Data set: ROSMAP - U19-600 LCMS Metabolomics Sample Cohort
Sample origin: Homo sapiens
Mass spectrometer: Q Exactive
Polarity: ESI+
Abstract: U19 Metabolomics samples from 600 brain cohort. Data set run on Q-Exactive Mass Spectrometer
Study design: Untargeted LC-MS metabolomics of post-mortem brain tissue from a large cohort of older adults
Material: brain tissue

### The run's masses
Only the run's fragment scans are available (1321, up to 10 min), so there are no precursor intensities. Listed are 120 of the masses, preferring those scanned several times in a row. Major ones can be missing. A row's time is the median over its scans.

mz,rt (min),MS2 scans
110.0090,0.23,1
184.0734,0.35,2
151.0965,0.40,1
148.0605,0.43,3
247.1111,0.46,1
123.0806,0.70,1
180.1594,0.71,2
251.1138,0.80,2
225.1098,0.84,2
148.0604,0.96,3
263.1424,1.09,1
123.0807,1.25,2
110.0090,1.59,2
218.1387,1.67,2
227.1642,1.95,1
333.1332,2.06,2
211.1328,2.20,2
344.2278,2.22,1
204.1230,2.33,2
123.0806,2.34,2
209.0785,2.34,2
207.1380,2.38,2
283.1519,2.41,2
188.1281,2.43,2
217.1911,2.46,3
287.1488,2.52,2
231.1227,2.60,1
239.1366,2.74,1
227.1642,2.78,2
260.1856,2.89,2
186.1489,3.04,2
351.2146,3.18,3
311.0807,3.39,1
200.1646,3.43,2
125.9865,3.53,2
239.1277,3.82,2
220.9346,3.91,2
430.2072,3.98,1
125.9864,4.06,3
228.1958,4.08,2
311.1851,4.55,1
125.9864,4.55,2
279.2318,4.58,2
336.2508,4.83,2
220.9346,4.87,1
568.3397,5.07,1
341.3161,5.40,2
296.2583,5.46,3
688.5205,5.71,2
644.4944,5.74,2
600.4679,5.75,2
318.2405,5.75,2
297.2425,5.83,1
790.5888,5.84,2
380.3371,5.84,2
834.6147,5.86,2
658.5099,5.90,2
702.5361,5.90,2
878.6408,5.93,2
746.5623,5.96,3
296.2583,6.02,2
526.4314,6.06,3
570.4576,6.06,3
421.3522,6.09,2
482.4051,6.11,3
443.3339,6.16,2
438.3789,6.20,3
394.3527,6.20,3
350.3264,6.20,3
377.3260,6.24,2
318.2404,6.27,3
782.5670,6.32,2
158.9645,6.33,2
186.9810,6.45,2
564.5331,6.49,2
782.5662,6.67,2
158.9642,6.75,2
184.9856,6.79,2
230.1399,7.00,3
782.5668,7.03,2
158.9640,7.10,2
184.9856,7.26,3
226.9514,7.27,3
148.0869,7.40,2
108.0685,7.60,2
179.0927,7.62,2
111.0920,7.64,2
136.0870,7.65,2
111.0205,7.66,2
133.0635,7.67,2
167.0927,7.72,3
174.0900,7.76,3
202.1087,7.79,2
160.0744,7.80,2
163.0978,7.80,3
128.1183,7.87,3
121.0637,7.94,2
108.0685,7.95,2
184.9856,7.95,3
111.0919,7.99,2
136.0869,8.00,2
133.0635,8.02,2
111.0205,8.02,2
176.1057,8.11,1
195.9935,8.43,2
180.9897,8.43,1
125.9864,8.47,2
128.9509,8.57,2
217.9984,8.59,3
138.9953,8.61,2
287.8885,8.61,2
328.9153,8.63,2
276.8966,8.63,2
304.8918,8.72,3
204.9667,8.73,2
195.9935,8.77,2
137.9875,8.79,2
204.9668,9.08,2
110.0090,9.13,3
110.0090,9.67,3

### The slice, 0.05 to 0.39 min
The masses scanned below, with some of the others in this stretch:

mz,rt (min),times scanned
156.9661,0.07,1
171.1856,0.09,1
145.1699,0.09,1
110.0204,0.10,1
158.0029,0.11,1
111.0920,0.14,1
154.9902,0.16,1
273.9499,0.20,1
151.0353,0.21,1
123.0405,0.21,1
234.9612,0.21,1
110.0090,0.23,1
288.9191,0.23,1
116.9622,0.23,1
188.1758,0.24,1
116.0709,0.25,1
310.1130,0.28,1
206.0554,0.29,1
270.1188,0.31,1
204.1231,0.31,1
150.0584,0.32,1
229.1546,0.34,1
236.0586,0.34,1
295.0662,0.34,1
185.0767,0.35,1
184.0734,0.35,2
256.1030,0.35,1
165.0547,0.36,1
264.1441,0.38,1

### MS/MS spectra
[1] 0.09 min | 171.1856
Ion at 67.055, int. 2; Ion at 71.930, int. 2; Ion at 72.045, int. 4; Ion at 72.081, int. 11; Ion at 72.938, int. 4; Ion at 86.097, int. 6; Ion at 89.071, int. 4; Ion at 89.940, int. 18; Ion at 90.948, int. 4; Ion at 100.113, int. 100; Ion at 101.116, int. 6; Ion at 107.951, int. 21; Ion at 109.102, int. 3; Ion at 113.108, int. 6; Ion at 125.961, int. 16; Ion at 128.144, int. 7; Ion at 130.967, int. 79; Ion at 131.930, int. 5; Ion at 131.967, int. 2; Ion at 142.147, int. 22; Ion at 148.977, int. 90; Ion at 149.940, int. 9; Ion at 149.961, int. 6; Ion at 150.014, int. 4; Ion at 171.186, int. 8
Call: Composition C10H23N2+; not identified further. This scan alone may not settle the call. Much of the strong signal is not assigned to this ion.

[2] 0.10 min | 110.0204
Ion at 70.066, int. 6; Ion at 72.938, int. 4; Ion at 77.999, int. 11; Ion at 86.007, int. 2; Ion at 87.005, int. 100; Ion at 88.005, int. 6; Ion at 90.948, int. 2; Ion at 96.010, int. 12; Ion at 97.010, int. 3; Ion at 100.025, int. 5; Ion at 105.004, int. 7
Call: Likely inorganic or metal-containing ion. This scan alone may not settle the call.

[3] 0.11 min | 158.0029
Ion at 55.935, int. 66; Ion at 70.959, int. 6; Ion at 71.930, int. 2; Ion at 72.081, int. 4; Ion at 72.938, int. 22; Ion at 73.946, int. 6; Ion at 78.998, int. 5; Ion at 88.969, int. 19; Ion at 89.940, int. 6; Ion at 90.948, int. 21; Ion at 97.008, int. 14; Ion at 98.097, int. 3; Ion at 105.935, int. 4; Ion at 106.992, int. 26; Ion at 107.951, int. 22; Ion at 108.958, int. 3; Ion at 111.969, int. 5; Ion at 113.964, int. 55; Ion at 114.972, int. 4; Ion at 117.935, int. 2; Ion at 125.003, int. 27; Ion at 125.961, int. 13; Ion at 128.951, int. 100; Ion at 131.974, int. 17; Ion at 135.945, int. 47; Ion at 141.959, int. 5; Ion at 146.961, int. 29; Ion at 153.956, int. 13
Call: Likely inorganic or metal-containing ion.

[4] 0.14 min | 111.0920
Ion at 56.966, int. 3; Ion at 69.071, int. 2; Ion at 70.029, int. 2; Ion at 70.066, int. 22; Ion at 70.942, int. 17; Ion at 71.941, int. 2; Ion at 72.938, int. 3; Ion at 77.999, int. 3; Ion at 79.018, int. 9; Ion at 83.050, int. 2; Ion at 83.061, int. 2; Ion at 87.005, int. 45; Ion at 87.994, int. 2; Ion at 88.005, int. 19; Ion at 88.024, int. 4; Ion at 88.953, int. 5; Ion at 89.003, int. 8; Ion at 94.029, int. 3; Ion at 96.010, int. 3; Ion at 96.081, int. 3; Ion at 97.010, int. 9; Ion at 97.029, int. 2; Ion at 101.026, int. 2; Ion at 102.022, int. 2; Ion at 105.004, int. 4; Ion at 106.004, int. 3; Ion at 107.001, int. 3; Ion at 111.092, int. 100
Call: Best ion formula, uncertain: C6H11N2+. This scan alone may not settle the call.

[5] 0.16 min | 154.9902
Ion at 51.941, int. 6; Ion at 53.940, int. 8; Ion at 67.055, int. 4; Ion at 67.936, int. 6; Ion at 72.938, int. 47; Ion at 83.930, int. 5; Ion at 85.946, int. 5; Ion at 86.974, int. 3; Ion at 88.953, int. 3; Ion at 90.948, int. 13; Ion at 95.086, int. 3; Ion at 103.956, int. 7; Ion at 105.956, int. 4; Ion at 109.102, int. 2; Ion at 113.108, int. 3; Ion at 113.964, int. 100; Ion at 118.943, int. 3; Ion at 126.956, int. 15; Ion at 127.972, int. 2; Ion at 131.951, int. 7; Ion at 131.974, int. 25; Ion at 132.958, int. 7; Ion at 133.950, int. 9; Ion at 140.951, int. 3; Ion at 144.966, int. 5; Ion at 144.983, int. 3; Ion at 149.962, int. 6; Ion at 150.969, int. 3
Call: Likely inorganic or metal-containing ion.

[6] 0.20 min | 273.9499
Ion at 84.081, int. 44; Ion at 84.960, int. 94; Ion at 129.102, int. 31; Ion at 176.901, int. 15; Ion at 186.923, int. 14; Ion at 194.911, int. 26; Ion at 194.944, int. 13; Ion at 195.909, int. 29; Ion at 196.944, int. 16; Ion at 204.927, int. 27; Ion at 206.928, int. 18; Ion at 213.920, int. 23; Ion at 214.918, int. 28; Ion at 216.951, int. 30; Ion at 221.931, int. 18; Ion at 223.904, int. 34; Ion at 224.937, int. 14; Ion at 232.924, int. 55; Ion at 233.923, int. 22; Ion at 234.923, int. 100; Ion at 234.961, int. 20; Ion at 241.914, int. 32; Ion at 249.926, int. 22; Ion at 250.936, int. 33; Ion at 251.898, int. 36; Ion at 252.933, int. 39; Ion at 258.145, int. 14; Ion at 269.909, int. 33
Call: Likely inorganic or metal-containing ion.

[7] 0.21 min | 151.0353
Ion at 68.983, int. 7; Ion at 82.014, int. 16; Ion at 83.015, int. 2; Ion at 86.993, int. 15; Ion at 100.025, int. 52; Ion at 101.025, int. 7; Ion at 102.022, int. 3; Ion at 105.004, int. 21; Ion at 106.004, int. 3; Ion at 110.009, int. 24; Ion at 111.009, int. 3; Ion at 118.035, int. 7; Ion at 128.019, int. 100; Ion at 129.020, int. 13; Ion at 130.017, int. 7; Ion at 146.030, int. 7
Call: Likely magnesium adduct ion: MgC5H7N2O2+.

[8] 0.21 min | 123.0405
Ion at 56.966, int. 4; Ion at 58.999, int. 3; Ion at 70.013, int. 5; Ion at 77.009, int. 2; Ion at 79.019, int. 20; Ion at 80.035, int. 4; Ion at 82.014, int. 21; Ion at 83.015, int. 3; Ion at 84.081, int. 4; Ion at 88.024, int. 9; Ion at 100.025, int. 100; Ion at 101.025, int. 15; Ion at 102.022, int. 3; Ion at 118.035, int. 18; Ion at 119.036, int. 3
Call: Likely magnesium adduct ion: MgC4H7N2O+.

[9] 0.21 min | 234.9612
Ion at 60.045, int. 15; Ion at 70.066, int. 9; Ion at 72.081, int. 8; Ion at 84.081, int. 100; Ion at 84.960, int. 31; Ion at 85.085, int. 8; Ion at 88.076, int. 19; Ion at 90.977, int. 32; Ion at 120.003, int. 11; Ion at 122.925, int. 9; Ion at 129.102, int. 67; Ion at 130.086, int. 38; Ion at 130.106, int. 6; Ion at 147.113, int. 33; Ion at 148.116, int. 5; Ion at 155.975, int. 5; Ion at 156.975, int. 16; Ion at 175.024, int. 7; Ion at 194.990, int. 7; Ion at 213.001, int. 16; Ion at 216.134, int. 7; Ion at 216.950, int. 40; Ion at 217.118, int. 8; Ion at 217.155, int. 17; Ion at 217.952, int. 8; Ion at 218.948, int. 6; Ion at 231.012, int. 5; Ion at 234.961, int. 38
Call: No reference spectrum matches. Formula: undetermined. Neutral losses: H2O to 216.950.

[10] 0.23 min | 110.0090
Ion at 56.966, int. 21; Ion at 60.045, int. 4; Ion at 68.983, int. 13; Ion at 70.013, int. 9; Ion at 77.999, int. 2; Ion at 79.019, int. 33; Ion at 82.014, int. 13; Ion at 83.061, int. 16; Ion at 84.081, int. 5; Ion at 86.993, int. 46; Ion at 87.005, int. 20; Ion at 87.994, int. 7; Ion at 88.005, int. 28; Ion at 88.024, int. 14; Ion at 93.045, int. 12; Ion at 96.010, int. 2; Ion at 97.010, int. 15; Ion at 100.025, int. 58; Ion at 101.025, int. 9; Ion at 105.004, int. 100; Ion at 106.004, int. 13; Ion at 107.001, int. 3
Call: Likely magnesium adduct ion: MgC3H4NO2+.

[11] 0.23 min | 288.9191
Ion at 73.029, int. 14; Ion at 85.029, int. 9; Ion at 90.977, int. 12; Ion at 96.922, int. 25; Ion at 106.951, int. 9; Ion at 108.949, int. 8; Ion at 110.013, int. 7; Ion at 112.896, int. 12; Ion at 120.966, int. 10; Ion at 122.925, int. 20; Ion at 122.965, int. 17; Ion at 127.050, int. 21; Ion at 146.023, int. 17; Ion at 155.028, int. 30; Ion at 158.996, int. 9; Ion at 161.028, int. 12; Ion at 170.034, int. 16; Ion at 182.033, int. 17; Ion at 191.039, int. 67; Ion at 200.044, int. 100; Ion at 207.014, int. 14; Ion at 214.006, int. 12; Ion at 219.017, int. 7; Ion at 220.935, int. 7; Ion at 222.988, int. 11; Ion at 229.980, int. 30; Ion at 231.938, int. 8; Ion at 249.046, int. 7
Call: Likely inorganic or metal-containing ion. This scan alone may not settle the call.

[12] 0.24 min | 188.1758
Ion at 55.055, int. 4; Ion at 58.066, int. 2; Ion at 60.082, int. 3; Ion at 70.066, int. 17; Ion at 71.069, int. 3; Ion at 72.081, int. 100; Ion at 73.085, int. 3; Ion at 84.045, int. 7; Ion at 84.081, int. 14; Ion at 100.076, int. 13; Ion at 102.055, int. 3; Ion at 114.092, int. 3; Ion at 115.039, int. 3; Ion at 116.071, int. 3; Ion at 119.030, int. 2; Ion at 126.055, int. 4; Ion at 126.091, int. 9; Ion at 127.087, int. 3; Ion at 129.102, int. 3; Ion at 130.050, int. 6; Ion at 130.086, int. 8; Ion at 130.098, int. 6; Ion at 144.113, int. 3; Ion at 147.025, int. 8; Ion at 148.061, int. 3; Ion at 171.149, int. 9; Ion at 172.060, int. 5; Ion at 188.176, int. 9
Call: Likely N1-Acetylspermidine, CC(=O)NCCCNCCCCN (C9H21N3O, [M+H]+).
Structure candidates for C9H21N3O [M+H]+, most likely first:
0.74 N1-Acetylspermidine, CC(=O)NCCCNCCCCN
0.03 N8-Acetylspermidine, CC(=O)NCCCCNCCCN
0.23 none of these
Peaks:
188.176 = C9H22N3O+ (precursor)
171.149 = C9H19N2O+ loss of NH3
130.098 = C5H12N3O+ loss of C4H10
100.076 = C5H10NO+ (*CCCNC(C)=O)
84.081 = C5H10N+
84.045 = C4H6NO+
72.081 = C4H10N+ (*CCCCN)
70.066 = C4H8N+

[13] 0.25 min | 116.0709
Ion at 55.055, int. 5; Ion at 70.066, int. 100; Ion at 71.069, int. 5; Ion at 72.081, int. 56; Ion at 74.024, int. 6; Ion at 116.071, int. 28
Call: Tentatively Proline, O=C(O)C1CCCN1 (C5H9NO2, [M+H]+).
Structure candidates for C5H9NO2 [M+H]+, most likely first:
0.66 Proline, O=C(O)C1CCCN1
0.04 2-imino-3-methylbutanoic acid, CC(C)C(=N)C(=O)O
0.03 2-(prop-1-enylamino)acetic acid, CC=CNCC(=O)O
0.27 none of these
Peaks:
116.071 = C5H10NO2+ (precursor)
74.024 = C2H4NO2+ loss of C3H6
72.081 = C4H10N+ loss of CO2
70.066 = C4H8N+ loss of CH2O2
55.055 = C4H7+ loss of CH3NO2

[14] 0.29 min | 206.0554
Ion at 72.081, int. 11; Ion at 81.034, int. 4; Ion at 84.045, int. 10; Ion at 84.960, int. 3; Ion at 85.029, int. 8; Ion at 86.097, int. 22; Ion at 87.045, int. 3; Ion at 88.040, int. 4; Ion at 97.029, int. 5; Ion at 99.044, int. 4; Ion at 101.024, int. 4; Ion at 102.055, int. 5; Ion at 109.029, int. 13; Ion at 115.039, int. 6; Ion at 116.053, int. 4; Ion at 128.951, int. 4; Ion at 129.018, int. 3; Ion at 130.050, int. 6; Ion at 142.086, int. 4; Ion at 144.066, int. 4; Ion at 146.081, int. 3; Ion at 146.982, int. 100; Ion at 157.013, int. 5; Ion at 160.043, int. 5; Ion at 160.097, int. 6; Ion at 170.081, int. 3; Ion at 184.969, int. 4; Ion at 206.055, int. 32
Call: Tentatively Phosphocholine, C[N+](C)(C)CCOP(=O)([O-])O (C5H14NO4P, [M+Na]+).
Structure candidates for C5H14NO4P [M+Na]+, most likely first:
0.57 Phosphocholine, C[N+](C)(C)CCOP(=O)([O-])O
0.43 none of these
Peaks:
206.055 = C5H14NNaO4P+ (precursor)
146.982 = C2H5NaO4P+ loss of C3H9N
86.097 = C5H12N+
84.045 = C4H6NO+
72.081 = C4H10N+

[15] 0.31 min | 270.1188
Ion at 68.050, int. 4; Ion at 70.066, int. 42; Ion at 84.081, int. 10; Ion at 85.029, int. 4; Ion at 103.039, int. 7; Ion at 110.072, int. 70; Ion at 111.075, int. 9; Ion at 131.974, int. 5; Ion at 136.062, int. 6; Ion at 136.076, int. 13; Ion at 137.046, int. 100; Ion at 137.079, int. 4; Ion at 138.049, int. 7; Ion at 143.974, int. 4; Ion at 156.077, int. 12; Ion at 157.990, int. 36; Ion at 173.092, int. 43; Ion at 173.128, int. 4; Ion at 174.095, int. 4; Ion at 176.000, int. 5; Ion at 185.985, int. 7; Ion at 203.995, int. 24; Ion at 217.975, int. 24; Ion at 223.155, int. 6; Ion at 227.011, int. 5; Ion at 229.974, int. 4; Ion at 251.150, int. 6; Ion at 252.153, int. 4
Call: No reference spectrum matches. Formula: undetermined. Low-mass fragments fit 173.092 C7H13N2O3+, 156.077 C6H10N3O2+, 137.046 C5H5N4O+, 136.062 C5H6N5+, 110.072 C5H8N3+, 103.039 C4H7O3+.

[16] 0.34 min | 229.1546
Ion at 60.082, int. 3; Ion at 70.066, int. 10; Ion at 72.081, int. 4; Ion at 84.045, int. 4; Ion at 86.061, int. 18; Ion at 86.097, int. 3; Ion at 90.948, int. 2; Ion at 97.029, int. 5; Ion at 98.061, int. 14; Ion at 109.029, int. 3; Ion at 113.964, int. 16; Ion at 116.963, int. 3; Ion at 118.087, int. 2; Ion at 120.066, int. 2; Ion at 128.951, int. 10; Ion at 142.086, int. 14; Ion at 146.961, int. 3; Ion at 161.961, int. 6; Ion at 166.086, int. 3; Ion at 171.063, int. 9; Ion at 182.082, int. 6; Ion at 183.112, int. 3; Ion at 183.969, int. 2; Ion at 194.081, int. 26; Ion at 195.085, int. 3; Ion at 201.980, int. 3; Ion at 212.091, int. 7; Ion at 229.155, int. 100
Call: Best ion formula, uncertain: C11H21N2O3+.

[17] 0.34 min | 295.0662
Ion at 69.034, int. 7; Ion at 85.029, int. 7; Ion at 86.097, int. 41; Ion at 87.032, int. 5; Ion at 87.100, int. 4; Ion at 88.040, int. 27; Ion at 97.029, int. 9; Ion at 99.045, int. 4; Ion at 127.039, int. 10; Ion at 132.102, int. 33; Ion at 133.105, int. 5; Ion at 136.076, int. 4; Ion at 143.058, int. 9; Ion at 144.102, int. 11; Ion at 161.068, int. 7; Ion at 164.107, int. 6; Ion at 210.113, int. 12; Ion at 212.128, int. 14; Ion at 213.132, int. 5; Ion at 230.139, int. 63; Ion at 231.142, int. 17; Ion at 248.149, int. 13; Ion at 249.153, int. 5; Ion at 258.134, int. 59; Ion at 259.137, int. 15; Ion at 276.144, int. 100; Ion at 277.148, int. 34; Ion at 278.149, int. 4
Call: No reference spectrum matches. Formula: undetermined. Low-mass fragments fit 127.039 C6H7O3+, 97.029 C5H5O2+, 88.040 C3H6NO2+, 86.097 C5H12N+.

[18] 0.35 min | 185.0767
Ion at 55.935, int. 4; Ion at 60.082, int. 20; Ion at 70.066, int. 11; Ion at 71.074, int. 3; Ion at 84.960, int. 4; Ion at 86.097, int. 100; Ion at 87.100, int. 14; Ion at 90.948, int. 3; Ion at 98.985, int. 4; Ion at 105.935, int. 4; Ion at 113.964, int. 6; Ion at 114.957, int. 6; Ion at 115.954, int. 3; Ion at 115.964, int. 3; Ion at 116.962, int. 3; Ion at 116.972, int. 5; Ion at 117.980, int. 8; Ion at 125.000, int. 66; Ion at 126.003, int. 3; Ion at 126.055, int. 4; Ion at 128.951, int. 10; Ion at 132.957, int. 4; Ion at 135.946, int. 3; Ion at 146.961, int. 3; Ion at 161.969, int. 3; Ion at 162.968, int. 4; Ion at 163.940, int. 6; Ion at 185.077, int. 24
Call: Composition C5H15NO4P+; not identified further. Likely class: Organonitrogen compounds. What was isolated is the M+1 isotope of that ion.

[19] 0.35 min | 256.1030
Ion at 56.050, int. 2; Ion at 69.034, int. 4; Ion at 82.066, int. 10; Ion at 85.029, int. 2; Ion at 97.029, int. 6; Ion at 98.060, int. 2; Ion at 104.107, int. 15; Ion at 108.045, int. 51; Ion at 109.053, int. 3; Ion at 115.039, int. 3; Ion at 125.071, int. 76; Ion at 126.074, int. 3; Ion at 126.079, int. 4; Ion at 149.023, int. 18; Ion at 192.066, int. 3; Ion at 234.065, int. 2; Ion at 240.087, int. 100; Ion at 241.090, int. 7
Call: Composition C8H18NO8+; not identified further. This scan alone may not settle the call. Much of the strong signal is not assigned to this ion.

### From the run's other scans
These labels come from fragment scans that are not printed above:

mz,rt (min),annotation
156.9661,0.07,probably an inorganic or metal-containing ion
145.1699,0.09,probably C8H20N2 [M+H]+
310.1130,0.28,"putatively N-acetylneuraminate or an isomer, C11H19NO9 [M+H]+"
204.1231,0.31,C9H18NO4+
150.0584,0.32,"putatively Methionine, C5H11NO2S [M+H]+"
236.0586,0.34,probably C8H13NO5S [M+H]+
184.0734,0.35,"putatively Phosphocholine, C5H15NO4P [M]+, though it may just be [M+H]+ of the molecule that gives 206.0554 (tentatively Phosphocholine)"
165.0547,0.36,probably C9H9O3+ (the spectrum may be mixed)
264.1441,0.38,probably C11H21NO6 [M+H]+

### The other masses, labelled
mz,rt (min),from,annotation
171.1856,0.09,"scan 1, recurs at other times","probably C10H23N2+ (the spectrum may be mixed) (perhaps background, or a peak's tail)"
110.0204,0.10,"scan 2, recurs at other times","probably an inorganic or metal-containing ion (perhaps background, or a peak's tail)"
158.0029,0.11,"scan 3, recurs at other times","probably an inorganic or metal-containing ion (perhaps background, or a peak's tail)"
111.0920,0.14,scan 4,tentatively C6H11N2+
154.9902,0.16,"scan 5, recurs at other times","probably an inorganic or metal-containing ion (perhaps background, or a peak's tail)"
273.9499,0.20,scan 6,probably an inorganic or metal-containing ion
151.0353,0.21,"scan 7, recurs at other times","probably a magnesium adduct ion (perhaps background, or a peak's tail)"
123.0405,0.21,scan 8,probably a magnesium adduct ion
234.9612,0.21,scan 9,no label
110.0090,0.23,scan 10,probably a magnesium adduct ion
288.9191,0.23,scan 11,probably an inorganic or metal-containing ion
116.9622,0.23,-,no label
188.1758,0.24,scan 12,"likely N1-Acetylspermidine, C9H21N3O [M+H]+"
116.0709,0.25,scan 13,"tentatively Proline, C5H9NO2 [M+H]+"
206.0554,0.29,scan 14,"tentatively Phosphocholine, C5H14NO4P [M+Na]+"
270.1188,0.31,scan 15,no label
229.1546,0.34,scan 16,tentatively C11H21N2O3+
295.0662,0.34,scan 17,no label
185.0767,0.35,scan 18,perhaps an isotope peak of C5H15NO4P+
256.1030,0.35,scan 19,probably C8H18NO8+ (the spectrum may be mixed)